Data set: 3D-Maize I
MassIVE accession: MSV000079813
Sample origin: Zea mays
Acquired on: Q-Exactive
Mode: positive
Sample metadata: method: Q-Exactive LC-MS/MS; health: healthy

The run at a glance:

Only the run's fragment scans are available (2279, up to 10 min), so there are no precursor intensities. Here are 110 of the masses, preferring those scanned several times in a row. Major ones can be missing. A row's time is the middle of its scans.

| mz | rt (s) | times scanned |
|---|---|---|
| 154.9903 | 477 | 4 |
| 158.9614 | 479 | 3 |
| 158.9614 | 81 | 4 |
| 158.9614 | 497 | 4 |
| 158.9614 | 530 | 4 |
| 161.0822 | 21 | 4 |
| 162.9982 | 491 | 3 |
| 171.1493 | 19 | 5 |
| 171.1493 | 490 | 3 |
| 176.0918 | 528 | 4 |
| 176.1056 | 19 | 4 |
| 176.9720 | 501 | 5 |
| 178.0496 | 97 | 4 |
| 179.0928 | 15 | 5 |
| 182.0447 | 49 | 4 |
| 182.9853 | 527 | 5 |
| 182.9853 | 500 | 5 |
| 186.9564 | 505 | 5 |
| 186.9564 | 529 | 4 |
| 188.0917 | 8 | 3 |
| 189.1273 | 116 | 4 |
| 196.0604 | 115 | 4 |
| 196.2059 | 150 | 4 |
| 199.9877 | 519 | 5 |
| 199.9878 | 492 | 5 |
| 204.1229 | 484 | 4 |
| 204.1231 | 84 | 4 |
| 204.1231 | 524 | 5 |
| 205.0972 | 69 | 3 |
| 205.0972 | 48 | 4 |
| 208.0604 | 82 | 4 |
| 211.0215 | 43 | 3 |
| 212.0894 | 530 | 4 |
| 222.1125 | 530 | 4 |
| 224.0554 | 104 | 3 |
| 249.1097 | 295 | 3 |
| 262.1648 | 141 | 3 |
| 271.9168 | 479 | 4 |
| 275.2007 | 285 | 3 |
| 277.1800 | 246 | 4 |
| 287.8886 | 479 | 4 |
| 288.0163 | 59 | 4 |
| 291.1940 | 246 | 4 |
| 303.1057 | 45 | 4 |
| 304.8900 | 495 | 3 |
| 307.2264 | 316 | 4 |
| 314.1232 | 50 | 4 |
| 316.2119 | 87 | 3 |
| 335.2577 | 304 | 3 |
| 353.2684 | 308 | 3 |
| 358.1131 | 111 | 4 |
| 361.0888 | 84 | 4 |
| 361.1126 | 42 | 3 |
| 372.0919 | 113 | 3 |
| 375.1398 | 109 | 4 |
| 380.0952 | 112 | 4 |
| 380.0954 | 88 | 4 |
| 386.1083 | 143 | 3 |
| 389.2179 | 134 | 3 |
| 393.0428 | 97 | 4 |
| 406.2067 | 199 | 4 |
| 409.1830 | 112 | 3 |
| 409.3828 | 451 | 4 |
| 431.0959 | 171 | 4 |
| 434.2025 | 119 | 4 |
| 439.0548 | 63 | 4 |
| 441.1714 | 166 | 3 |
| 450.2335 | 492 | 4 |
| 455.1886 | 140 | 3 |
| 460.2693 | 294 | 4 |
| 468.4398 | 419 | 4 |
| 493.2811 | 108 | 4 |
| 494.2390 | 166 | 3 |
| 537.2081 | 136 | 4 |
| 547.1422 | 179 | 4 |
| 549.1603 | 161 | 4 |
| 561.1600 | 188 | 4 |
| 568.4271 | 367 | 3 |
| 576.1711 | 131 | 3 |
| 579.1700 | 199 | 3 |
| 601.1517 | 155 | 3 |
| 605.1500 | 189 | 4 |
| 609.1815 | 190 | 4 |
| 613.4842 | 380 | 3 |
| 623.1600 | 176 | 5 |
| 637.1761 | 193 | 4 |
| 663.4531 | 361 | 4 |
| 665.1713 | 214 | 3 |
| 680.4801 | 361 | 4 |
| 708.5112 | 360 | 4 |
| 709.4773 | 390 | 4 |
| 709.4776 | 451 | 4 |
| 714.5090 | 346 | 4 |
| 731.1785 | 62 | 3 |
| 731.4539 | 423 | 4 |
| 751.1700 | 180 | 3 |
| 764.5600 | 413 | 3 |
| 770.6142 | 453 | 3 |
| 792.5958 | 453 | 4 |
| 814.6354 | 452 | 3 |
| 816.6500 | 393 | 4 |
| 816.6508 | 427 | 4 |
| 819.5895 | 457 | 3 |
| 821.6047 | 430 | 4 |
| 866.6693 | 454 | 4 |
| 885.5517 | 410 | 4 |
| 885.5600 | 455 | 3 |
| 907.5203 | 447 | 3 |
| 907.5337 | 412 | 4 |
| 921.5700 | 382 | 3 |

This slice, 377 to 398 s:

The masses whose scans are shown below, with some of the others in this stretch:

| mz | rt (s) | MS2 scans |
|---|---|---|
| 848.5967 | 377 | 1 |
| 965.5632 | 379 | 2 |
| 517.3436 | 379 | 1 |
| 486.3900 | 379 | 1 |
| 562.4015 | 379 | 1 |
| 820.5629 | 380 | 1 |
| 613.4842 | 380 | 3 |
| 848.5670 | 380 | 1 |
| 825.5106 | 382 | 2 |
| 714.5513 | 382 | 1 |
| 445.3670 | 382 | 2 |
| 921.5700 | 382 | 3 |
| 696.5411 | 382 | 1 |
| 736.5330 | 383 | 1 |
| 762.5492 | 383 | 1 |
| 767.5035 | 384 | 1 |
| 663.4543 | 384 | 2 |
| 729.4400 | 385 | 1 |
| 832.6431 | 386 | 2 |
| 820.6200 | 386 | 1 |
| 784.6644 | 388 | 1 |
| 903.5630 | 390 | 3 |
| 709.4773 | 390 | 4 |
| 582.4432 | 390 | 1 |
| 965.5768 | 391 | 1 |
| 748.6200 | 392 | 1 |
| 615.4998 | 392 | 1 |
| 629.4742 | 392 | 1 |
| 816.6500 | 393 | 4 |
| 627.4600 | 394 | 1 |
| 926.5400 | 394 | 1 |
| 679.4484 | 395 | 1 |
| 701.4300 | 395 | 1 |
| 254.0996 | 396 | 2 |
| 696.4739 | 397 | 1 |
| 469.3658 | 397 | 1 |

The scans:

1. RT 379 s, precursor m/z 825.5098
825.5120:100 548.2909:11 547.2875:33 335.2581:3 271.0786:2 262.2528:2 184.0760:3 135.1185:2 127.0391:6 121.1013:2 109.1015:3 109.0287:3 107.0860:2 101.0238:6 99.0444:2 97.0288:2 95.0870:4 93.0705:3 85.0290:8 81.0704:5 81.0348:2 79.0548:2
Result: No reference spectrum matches. No formula scored well. Small ions: 127.0391 C6H7O3+, 121.1013 C9H13+, 109.1015 C8H13+, 109.0287 C6H5O2+, 107.0860 C8H11+, 101.0238 C4H5O3+, 99.0444 C5H7O2+, 97.0288 C5H5O2+, 93.0705 C7H9+, 85.0290 C4H5O2+, 81.0704 C6H9+, 79.0548 C6H7+.

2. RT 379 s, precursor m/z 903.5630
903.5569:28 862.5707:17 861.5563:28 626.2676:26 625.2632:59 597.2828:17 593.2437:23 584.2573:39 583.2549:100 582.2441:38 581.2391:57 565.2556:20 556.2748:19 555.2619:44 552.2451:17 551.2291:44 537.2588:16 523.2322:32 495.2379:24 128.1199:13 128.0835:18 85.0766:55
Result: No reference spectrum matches. No formula scored well. Precursor loses C2H2O to 861.5563. Small ions: 85.0766 C4H9N2+.

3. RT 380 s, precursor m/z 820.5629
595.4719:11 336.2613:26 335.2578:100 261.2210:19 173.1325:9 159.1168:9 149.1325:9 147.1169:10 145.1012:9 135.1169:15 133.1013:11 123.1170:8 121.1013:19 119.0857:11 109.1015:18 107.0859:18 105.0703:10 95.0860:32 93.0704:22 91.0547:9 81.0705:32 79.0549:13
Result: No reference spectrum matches. No formula scored well. Small ions: 173.1325 C13H17+, 159.1168 C12H15+, 149.1325 C11H17+, 147.1169 C11H15+, 145.1012 C11H13+, 135.1169 C10H15+, 133.1013 C10H13+, 123.1170 C9H15+, 121.1013 C9H13+, 119.0857 C9H11+, 109.1015 C8H13+, 107.0859 C8H11+, 105.0703 C8H9+, 95.0860 C7H11+, 93.0704 C7H9+, 91.0547 C7H7+, 81.0705 C6H9+, 79.0549 C6H7+.

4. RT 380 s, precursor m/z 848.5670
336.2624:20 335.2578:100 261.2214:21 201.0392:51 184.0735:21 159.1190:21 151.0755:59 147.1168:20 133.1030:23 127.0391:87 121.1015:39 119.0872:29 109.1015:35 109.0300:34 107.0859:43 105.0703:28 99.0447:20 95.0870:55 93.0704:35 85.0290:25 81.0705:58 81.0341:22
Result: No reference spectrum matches. No formula scored well. Small ions: 147.1168 C11H15+, 127.0391 C6H7O3+, 121.1015 C9H13+, 109.1015 C8H13+, 107.0859 C8H11+, 105.0703 C8H9+, 99.0447 C5H7O2+, 93.0704 C7H9+, 85.0290 C4H5O2+, 81.0705 C6H9+, 81.0341 C5H5O+.

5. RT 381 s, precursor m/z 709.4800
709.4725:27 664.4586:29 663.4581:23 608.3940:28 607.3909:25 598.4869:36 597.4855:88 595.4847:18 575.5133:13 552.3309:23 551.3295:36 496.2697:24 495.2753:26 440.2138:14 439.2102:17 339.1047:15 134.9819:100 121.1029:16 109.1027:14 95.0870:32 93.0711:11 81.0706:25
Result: Likely formula C38H71O8P ([M+Na]+, ion C38H71NaO8P+).

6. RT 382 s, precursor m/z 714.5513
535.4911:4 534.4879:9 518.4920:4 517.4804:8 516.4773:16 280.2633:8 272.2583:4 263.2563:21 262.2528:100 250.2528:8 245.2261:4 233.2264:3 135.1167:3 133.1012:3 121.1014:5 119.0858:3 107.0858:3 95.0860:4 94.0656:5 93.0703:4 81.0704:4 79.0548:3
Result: Tentatively the lipid HexCer 34:2;O3 (C40H75NO9, [M+H]+).
Peak formulas, by exact mass:
81.0704 C6H9+
94.0656 C6H8N+
95.0860 C7H11+
121.1014 C9H13+
250.2528 C17H32N+
262.2528 C18H32N+
280.2633 C18H34NO+
516.4773 C34H62NO2+
534.4879 C34H64NO3+

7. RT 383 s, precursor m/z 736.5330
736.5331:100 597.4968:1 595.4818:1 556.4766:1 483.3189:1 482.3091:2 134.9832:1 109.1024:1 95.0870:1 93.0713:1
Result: Appears at about the same time as scan 6, and together they fit one molecule, C40H75NO9, as [M+H]+ there and [M+Na]+ here. That would make the ion C40H75NNaO9+.
Peak formulas, by exact mass:
109.1024 C8H13+
482.3091 C24H45NNaO7+
736.5331 precursor

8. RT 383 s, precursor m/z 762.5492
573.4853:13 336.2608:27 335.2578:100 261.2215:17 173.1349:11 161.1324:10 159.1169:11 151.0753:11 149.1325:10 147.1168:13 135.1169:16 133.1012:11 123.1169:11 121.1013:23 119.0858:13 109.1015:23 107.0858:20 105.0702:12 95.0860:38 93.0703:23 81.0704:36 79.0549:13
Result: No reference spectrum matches. No formula scored well. Small ions: 161.1324 C12H17+, 159.1169 C12H15+, 149.1325 C11H17+, 147.1168 C11H15+, 135.1169 C10H15+, 133.1012 C10H13+, 123.1169 C9H15+, 121.1013 C9H13+, 119.0858 C9H11+, 109.1015 C8H13+, 107.0858 C8H11+, 105.0702 C8H9+, 95.0860 C7H11+, 93.0703 C7H9+, 81.0704 C6H9+, 79.0549 C6H7+.

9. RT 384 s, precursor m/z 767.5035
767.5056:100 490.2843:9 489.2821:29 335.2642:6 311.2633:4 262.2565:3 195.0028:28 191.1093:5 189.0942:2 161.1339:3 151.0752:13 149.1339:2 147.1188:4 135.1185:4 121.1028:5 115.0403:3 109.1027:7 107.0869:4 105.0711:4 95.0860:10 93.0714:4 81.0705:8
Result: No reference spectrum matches. No formula scored well. Small ions: 95.0860 C7H11+, 81.0705 C6H9+.

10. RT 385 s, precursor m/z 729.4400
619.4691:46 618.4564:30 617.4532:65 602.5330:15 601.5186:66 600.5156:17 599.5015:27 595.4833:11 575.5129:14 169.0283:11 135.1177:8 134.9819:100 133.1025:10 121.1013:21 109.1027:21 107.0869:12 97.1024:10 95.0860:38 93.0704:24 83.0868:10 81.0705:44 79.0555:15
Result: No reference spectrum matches. No formula scored well. Small ions: 135.1177 C10H15+, 121.1013 C9H13+, 95.0860 C7H11+, 93.0704 C7H9+, 81.0705 C6H9+.

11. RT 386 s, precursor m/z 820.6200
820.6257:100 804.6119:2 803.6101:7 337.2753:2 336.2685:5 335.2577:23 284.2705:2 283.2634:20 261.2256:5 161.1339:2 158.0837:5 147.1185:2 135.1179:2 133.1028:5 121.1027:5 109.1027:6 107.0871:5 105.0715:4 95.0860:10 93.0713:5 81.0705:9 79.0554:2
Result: Tentative composition C48H87NO7P+. This scan alone may not settle the call.
Peak formulas, by exact mass:
79.0554 C6H7+
81.0705 C6H9+
95.0860 C7H11+
135.1179 C10H15+
283.2634 C18H35O2+
335.2577 C21H35O3+
337.2753 C21H37O3+
820.6257 precursor

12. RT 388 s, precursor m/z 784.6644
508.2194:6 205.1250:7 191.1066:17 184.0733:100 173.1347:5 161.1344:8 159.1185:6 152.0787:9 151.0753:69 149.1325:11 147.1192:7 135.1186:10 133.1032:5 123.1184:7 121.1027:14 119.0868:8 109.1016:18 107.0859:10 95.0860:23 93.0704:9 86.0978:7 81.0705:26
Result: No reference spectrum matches. No formula scored well. Small ions: 149.1325 C11H17+, 109.1016 C8H13+, 107.0859 C8H11+, 95.0860 C7H11+, 93.0704 C7H9+, 81.0705 C6H9+.

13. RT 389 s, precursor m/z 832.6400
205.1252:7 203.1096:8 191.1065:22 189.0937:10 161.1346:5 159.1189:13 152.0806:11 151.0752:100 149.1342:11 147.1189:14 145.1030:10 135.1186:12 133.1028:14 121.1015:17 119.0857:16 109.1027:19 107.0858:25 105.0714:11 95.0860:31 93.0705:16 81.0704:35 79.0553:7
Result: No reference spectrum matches. No formula scored well. Small ions: 121.1015 C9H13+, 119.0857 C9H11+, 107.0858 C8H11+, 95.0860 C7H11+, 93.0705 C7H9+, 81.0704 C6H9+.

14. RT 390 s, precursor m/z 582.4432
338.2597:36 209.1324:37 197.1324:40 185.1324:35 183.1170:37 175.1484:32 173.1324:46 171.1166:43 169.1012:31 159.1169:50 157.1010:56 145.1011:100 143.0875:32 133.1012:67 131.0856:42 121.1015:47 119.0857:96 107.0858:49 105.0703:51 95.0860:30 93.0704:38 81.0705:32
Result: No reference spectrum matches. Ranked ion formulas (unconfirmed): C37H61NO2P+, score 0.11. Small ions: 173.1324 C13H17+, 171.1166 C13H15+, 169.1012 C13H13+, 159.1169 C12H15+, 157.1010 C12H13+, 145.1011 C11H13+, 133.1012 C10H13+, 131.0856 C10H11+, 121.1015 C9H13+, 119.0857 C9H11+, 107.0858 C8H11+, 105.0703 C8H9+, 95.0860 C7H11+, 93.0704 C7H9+, 81.0705 C6H9+.

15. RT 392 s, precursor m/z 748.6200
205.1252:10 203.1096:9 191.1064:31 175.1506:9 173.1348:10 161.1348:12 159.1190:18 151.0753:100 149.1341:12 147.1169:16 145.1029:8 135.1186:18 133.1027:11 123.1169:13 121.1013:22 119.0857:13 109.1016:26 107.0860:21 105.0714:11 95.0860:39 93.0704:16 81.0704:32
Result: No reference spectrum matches. No formula scored well. Small ions: 147.1169 C11H15+, 123.1169 C9H15+, 121.1013 C9H13+, 119.0857 C9H11+, 109.1016 C8H13+, 107.0860 C8H11+, 95.0860 C7H11+, 93.0704 C7H9+, 81.0704 C6H9+.

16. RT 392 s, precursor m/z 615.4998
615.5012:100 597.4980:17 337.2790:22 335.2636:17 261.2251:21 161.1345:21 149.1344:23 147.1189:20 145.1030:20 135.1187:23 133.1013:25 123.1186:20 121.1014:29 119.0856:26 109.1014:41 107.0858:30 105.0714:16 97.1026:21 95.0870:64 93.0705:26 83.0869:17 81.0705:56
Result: The ion is C39H67O5+. This scan alone may not settle the call.

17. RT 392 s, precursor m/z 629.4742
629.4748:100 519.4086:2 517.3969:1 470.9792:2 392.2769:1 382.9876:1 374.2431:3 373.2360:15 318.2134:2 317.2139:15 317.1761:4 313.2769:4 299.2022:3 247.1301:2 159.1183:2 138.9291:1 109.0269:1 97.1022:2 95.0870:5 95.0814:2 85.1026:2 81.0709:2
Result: The ion is C37H66NaO6+.

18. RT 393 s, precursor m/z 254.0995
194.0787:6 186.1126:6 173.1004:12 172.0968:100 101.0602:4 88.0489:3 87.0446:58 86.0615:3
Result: Tentatively 2-[acetyl(2-acetyloxyethyl)amino]ethyl acetate, CC(=O)OCCN(CCOC(C)=O)C(C)=O (C10H17NO5, [M+Na]+).
Possible structures for C10H17NO5 [M+Na]+ (probability):
65% 2-[acetyl(2-acetyloxyethyl)amino]ethyl acetate, CC(=O)OCCN(CCOC(C)=O)C(C)=O
35% not listed
Peak formulas, by exact mass:
87.0446 C4H7O2+
172.0968 C8H14NO3+
186.1126 C9H16NO3+
194.0787 C8H13NNaO3+

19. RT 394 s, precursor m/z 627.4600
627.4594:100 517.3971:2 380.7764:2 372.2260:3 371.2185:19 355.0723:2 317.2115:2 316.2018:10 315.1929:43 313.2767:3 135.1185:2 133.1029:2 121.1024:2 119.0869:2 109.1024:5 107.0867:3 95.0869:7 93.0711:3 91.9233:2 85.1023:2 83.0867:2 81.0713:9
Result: Likely formula C37H64O6 ([M+Na]+, ion C37H64NaO6+). This scan alone may not settle the call.
Peak formulas, by exact mass:
83.0867 C6H11+
85.1023 C6H13+
107.0867 C8H11+
109.1024 C8H13+
121.1024 C9H13+
315.1929 C18H28NaO3+
316.2018 C18H29NaO3+•
317.2115 C20H29O3+
371.2185 C21H32NaO4+
627.4594 precursor

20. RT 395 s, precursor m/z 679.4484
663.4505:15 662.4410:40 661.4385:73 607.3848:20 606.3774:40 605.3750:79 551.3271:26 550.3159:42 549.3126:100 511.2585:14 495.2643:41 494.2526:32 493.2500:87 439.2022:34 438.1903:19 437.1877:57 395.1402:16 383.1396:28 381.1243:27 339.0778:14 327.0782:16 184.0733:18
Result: Likely formula C42H63O5P ([M+H]+, ion C42H64O5P+). This scan alone may not settle the call.
Peak formulas, by exact mass:
327.0782 C18H16O4P+
339.0778 C19H16O4P+
381.1243 C22H22O4P+
395.1402 C23H24O4P+
437.1877 C26H30O4P+
439.2022 C26H32O4P+
493.2500 C30H38O4P+
549.3126 C34H46O4P+
551.3271 C34H48O4P+
605.3750 C38H54O4P+
661.4385 C42H62O4P+

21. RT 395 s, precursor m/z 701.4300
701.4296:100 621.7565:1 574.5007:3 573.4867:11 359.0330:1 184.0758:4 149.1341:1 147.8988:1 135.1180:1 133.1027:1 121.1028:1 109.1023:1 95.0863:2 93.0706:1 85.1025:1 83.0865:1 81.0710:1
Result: Appears at about the same time as scan 20, and together they fit one molecule, C42H63O5P, as [M+H]+ there and [M+Na]+ here. Going by this scan only: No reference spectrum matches. No formula scored well. Small ions: 95.0863 C7H11+, 93.0706 C7H9+.

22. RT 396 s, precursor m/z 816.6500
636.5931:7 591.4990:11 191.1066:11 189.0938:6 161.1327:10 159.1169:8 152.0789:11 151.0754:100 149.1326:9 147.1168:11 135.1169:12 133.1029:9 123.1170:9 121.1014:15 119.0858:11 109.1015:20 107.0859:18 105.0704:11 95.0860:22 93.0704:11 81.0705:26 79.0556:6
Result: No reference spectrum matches. No formula scored well. Small ions: 161.1327 C12H17+, 159.1169 C12H15+, 149.1326 C11H17+, 147.1168 C11H15+, 135.1169 C10H15+, 123.1170 C9H15+, 121.1014 C9H13+, 119.0858 C9H11+, 109.1015 C8H13+, 107.0859 C8H11+, 105.0704 C8H9+, 95.0860 C7H11+, 93.0704 C7H9+, 81.0705 C6H9+.

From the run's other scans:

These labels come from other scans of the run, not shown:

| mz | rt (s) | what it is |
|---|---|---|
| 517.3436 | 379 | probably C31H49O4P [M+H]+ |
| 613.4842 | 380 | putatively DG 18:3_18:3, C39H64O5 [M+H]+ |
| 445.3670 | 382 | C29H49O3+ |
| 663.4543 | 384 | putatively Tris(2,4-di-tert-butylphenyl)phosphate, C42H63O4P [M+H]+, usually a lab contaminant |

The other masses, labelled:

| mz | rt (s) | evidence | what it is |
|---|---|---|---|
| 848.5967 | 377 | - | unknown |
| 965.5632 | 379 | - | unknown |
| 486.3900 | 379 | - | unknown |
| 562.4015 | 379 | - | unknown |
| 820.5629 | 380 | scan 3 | unknown |
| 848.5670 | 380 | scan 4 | unknown |
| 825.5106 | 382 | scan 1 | unknown |
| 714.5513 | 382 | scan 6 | tentatively HexCer 34:2;O3, C40H75NO9 [M+H]+ |
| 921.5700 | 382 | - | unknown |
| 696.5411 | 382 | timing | probably [M+H-H2O]+ of the molecule that gives 714.5513 (tentatively HexCer 34:2;O3) |
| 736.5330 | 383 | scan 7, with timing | probably [M+Na]+ of the molecule that gives 714.5513 (tentatively HexCer 34:2;O3) |
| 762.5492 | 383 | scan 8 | unknown |
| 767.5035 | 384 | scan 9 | unknown |
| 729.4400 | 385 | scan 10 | unknown |
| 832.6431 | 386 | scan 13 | unknown |
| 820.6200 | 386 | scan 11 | tentatively C48H87NO7P+ |
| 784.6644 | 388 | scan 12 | unknown |
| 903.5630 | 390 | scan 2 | unknown |
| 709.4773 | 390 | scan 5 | probably C38H71O8P [M+Na]+ |
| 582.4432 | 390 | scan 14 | unknown |
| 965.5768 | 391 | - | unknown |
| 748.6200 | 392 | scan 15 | unknown |
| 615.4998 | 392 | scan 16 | probably C39H67O5+ |
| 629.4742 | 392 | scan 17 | probably C37H66NaO6+ |
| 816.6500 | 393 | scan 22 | unknown |
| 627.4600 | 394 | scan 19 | probably C37H64O6 [M+Na]+ |
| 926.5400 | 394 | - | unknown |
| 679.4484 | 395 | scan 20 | probably C42H63O5P [M+H]+ |
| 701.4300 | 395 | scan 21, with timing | probably [M+Na]+ of the molecule that gives 679.4484 (C42H63O5P) |
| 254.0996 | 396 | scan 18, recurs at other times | tentatively 2-[acetyl(2-acetyloxyethyl)amino]ethyl acetate, C10H17NO5 [M+Na]+, usually a lab contaminant (perhaps background, or a peak's tail) |
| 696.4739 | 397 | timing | probably [M+NH4]+ of the molecule that gives 679.4484 (C42H63O5P) |
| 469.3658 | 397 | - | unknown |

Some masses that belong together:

- At 382 s, 3 masses probably come from one molecule, tentatively HexCer 34:2;O3 (C40H75NO9): 714.5513 [M+H]+, 736.5330 [M+Na]+ and 696.5411 [M+H-H2O]+.
- At 395 s, 3 masses probably come from one molecule, C42H63O5P: 679.4484 [M+H]+, 701.4300 [M+Na]+ and 696.4739 [M+NH4]+.